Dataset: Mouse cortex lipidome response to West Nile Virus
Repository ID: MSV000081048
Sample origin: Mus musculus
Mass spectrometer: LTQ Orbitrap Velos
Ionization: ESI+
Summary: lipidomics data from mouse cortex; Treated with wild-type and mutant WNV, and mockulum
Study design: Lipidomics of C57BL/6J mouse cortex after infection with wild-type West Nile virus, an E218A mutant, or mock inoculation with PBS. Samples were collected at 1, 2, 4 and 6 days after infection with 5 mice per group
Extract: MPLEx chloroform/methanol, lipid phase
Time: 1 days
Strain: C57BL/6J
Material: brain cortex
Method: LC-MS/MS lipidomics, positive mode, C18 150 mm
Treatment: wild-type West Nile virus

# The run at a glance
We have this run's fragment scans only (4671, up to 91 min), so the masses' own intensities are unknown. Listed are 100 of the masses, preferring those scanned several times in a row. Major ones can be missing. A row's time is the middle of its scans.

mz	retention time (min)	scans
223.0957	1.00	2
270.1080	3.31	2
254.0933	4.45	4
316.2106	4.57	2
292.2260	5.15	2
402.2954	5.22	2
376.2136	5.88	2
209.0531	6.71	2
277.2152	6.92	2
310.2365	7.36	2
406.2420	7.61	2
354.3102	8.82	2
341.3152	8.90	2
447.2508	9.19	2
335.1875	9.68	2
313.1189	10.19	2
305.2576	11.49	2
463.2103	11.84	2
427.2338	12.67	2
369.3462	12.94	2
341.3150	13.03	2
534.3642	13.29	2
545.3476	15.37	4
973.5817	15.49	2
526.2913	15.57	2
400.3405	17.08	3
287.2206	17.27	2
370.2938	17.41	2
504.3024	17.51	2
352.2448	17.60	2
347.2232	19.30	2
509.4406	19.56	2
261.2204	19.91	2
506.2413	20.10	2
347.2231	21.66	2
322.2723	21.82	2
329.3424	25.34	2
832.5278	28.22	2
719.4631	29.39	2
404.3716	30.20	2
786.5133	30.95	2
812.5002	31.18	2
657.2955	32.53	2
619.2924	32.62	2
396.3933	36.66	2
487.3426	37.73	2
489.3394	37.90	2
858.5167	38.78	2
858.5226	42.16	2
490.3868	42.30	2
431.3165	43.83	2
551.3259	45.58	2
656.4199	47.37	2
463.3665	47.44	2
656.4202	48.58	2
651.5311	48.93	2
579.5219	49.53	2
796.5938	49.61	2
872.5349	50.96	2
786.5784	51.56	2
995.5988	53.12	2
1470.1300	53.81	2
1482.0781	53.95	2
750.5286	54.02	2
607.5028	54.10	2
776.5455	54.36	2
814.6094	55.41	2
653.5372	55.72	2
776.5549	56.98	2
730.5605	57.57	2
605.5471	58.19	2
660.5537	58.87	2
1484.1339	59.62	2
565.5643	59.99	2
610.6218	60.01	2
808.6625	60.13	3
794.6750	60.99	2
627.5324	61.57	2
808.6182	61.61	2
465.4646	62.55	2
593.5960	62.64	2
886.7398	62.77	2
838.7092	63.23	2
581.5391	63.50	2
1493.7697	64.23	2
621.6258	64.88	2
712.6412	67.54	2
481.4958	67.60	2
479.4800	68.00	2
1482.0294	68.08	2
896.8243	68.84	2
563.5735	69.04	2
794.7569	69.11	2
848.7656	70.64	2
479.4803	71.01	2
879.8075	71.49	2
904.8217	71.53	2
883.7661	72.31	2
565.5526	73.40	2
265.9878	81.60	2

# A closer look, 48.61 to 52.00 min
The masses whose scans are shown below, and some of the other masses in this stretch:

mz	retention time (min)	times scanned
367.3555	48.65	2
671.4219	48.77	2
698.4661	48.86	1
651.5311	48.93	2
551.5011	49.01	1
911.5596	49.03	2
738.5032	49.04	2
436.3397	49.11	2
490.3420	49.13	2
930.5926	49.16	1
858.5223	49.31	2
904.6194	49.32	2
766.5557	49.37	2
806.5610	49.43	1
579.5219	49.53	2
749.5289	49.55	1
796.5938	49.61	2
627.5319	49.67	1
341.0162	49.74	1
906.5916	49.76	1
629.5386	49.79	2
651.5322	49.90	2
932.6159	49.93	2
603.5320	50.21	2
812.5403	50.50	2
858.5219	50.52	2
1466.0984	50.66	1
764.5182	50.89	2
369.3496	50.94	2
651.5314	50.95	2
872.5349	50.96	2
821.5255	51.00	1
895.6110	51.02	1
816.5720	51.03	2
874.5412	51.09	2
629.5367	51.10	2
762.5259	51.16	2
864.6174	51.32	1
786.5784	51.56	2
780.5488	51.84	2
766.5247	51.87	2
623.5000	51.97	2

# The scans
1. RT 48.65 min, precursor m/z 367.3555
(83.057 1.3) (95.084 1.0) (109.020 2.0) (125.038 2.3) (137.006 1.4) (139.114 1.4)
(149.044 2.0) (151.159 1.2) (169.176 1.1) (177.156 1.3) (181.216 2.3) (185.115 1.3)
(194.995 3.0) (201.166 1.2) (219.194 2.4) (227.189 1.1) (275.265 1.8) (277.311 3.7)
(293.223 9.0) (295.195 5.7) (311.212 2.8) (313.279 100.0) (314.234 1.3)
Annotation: Best ion formula, uncertain: C24H47O2+. This scan alone may not settle the call. Some main peaks are unassigned, so the spectrum may be mixed.

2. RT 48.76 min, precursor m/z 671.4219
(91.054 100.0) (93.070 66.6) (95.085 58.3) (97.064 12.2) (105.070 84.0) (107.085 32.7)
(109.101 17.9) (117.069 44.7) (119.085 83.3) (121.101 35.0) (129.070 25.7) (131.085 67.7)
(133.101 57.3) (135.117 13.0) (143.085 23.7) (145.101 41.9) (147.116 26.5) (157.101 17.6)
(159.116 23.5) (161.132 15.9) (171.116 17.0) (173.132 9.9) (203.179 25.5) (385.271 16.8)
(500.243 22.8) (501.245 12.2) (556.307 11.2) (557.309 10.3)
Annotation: Low-mass fragments fit 173.132 C13H17+, 171.116 C13H15+, 161.132 C12H17+, 159.116 C12H15+, 157.101 C12H13+, 147.116 C11H15+, 145.101 C11H13+, 143.085 C11H11+, 135.117 C10H15+, 133.101 C10H13+, 131.085 C10H11+, 129.070 C10H9+, 121.101 C9H13+, 119.085 C9H11+, 117.069 C9H9+, 109.101 C8H13+, 107.085 C8H11+, 105.070 C8H9+, 95.085 C7H11+, 93.070 C7H9+, 91.054 C7H7+. Candidate ion formulas, none certain: C50H55O+ 0.08.

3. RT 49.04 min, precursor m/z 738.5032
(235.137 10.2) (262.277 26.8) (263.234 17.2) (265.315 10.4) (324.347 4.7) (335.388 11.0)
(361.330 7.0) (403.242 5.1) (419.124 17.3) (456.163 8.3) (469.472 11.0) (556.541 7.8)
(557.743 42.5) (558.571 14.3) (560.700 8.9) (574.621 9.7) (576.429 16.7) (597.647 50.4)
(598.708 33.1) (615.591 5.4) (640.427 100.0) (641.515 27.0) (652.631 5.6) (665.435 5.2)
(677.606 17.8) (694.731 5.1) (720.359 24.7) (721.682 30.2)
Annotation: Composition C41H73NO8P+; not identified further. This scan alone may not settle the call.

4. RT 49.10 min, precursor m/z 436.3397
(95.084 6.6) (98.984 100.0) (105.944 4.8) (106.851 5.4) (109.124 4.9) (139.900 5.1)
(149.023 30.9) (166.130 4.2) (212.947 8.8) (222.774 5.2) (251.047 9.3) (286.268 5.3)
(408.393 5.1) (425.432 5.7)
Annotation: Best ion formula, uncertain: C26H46NO4+. Some main peaks are unassigned, so the spectrum may be mixed.

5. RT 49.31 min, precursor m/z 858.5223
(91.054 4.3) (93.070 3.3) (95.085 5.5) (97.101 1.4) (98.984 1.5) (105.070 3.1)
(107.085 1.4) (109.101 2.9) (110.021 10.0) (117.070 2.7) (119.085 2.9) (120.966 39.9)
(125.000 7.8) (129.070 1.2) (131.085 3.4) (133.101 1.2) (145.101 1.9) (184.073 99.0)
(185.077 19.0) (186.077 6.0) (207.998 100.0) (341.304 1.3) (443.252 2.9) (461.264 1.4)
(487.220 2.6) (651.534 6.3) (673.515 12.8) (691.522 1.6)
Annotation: Composition C46H78NNaO10P+; not identified further. Likely class: Glycerophospholipids.
Peak formulas, by exact mass:
  m/z 91.054 C7H7+
  m/z 95.085 C7H11+
  m/z 110.021 C3H5NNaO2+
  m/z 207.998 C3H8NNaO6P+

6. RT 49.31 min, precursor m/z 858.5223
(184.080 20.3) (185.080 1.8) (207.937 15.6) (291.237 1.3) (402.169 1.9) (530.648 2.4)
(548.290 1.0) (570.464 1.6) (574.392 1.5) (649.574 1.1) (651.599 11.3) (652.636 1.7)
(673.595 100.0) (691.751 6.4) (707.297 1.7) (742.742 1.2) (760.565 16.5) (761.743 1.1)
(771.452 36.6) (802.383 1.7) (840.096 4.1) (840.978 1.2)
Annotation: Composition C46H78NNaO10P+; not identified further. This scan alone may not settle the call.

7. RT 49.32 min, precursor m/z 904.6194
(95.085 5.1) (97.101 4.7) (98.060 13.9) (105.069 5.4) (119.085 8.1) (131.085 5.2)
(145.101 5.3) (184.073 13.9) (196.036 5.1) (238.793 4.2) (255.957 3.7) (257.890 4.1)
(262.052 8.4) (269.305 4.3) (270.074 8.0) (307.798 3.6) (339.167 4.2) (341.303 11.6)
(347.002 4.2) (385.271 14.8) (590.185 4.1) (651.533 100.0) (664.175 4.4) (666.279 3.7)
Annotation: Low-mass fragments fit 145.101 C11H13+, 131.085 C10H11+, 119.085 C9H11+, 105.069 C8H9+, 95.085 C7H11+.

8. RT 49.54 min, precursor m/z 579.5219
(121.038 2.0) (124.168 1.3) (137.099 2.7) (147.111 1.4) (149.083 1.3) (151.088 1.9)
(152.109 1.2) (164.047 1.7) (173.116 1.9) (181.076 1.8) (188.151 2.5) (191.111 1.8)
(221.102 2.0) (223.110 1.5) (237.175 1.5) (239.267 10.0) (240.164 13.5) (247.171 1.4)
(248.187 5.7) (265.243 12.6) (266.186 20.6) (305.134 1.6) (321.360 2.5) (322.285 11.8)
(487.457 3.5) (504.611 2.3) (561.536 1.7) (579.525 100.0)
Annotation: Best ion formula, uncertain: C37H69O4+. The selected precursor is its M+2 isotope peak.

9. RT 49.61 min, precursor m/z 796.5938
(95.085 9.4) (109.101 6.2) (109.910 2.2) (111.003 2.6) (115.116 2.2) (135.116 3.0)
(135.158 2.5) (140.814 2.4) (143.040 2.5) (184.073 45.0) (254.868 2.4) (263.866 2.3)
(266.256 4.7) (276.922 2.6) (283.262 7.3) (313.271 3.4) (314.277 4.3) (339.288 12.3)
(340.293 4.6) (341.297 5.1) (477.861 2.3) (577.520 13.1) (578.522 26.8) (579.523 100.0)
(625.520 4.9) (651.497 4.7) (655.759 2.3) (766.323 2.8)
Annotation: Low-mass fragments fit 109.101 C8H13+, 95.085 C7H11+.

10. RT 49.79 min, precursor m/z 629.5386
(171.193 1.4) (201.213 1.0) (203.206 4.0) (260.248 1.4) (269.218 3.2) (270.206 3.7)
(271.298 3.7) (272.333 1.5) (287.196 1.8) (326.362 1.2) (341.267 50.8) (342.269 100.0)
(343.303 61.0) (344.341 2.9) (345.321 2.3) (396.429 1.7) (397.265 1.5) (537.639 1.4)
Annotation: Best ion formula, uncertain: C41H71O4+. The selected precursor is its M+2 isotope peak.

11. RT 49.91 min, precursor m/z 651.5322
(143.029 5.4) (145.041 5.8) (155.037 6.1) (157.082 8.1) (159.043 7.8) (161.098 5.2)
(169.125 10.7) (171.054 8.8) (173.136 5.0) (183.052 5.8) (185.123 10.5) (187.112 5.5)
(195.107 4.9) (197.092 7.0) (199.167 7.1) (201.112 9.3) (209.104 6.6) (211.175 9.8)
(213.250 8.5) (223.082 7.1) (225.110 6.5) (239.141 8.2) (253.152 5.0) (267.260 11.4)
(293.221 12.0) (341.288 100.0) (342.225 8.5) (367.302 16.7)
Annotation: Composition C43H71O4+; not identified further. This scan alone may not settle the call. Some main peaks are unassigned, so the spectrum may be mixed.

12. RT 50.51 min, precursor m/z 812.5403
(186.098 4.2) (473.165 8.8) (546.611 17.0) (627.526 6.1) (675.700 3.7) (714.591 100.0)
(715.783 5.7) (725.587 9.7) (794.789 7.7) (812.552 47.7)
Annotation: Best ion formula, uncertain: C44H79NO10P+. Some main peaks are unassigned, so the spectrum may be mixed.

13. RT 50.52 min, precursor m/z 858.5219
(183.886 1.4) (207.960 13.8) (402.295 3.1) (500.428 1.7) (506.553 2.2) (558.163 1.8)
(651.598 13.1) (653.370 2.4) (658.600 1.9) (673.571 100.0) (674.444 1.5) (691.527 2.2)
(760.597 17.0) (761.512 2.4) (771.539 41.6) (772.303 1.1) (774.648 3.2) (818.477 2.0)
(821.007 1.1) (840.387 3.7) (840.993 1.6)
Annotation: Composition C46H78NNaO10P+; not identified further. This scan alone may not settle the call.

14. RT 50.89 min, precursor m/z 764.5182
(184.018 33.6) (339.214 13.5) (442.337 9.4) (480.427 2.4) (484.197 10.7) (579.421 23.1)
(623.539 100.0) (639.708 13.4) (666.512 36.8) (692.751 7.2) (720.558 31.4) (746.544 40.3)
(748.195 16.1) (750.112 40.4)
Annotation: Composition C43H75NO8P+; not identified further. This scan alone may not settle the call.

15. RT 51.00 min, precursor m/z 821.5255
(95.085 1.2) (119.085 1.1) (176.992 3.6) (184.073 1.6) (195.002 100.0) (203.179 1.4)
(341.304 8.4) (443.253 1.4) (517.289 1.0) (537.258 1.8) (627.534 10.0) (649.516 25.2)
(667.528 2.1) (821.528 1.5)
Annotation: Best ion formula, uncertain: C44H79NaO10P+. Likely class: Glycerophospholipids.
Peak formulas, by exact mass:
  m/z 195.002 C3H9NaO6P+
  m/z 341.304 C21H41O3+
  m/z 821.528 precursor

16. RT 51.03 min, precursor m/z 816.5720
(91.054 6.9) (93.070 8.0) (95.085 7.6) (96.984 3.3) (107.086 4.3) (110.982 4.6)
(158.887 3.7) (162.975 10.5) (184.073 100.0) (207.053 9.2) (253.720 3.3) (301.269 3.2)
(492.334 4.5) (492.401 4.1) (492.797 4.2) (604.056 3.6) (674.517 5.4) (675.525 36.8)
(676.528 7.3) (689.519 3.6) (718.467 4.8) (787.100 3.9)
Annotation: Tentatively the lipid PS 38:2 (C44H82NO10P, [M+H]+). This scan alone may not settle the call.
Peak formulas, by exact mass:
  m/z 91.054 C7H7+
  m/z 93.070 C7H9+
  m/z 95.085 C7H11+
  m/z 107.086 C8H11+
  m/z 162.975 C3HNO7+•
  m/z 184.073 C5H15NO4P+
  m/z 718.467 C37H69NO10P+ (loss of C7H14)

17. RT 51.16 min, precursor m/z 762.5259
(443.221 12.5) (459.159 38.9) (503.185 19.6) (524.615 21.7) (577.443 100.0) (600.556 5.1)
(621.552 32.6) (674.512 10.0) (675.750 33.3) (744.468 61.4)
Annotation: Composition C40H77NO10P+; not identified further. This scan alone may not settle the call.

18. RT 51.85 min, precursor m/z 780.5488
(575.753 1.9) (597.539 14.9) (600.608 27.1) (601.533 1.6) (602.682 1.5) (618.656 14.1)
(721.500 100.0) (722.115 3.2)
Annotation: Likely formula C42H80NO8P ([M+Na]+, ion C42H80NNaO8P+). Likely class: Glycerophospholipids. This scan alone may not settle the call.
Peak formulas, by exact mass:
  m/z 600.608 C41H78NO+ (loss of CH2NaO7P)
  m/z 721.500 C39H73NNaO7P+•

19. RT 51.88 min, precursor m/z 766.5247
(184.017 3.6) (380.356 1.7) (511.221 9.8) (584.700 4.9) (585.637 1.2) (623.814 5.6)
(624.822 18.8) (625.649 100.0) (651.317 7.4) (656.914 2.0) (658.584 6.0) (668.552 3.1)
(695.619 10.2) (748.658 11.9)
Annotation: Composition C43H75NO8P+; not identified further. The selected precursor is its M+2 isotope peak.

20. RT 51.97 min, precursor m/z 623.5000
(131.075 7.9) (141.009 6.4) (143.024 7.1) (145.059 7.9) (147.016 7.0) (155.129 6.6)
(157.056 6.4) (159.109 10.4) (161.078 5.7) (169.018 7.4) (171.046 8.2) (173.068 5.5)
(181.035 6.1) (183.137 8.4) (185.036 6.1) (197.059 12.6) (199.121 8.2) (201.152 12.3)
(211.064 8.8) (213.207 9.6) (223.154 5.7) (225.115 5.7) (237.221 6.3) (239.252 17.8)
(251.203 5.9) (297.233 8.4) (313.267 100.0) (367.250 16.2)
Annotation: Composition C41H67O4+; not identified further. This scan alone may not settle the call. Some main peaks are unassigned, so the spectrum may be mixed.

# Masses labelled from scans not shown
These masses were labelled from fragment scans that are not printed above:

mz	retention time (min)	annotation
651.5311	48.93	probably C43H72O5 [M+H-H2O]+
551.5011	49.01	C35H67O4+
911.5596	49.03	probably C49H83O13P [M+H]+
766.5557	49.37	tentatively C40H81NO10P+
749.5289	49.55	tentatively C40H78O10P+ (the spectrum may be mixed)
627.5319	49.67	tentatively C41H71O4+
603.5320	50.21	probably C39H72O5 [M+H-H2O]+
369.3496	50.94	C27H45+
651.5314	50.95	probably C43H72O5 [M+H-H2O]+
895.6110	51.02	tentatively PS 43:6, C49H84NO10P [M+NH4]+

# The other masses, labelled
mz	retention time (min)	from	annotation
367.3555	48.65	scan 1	tentatively C24H47O2+ (the spectrum may be mixed)
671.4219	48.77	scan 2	no label
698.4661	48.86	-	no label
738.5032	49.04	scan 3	probably C41H73NO8P+
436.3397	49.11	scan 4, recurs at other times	tentatively C26H46NO4+ (the spectrum may be mixed) (perhaps background, or a peak's tail)
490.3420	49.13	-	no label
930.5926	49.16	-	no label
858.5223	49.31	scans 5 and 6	C46H78NNaO10P+
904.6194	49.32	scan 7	no label
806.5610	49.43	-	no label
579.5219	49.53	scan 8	perhaps an isotope peak of C37H69O4+
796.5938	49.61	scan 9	no label
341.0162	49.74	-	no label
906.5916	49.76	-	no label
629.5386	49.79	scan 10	perhaps an isotope peak of C41H71O4+
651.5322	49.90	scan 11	probably C43H71O4+ (the spectrum may be mixed)
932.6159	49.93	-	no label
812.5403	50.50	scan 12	tentatively C44H79NO10P+ (the spectrum may be mixed)
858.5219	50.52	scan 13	probably C46H78NNaO10P+
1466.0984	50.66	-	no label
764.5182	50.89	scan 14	probably C43H75NO8P+
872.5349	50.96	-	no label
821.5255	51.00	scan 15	tentatively C44H79NaO10P+
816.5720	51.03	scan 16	tentatively PS 38:2, C44H82NO10P [M+H]+
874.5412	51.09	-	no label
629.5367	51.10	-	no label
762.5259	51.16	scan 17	probably C40H77NO10P+
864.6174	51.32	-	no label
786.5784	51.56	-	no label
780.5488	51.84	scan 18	probably C42H80NO8P [M+Na]+
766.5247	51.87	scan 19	perhaps an isotope peak of C43H75NO8P+
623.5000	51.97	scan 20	probably C41H67O4+ (the spectrum may be mixed)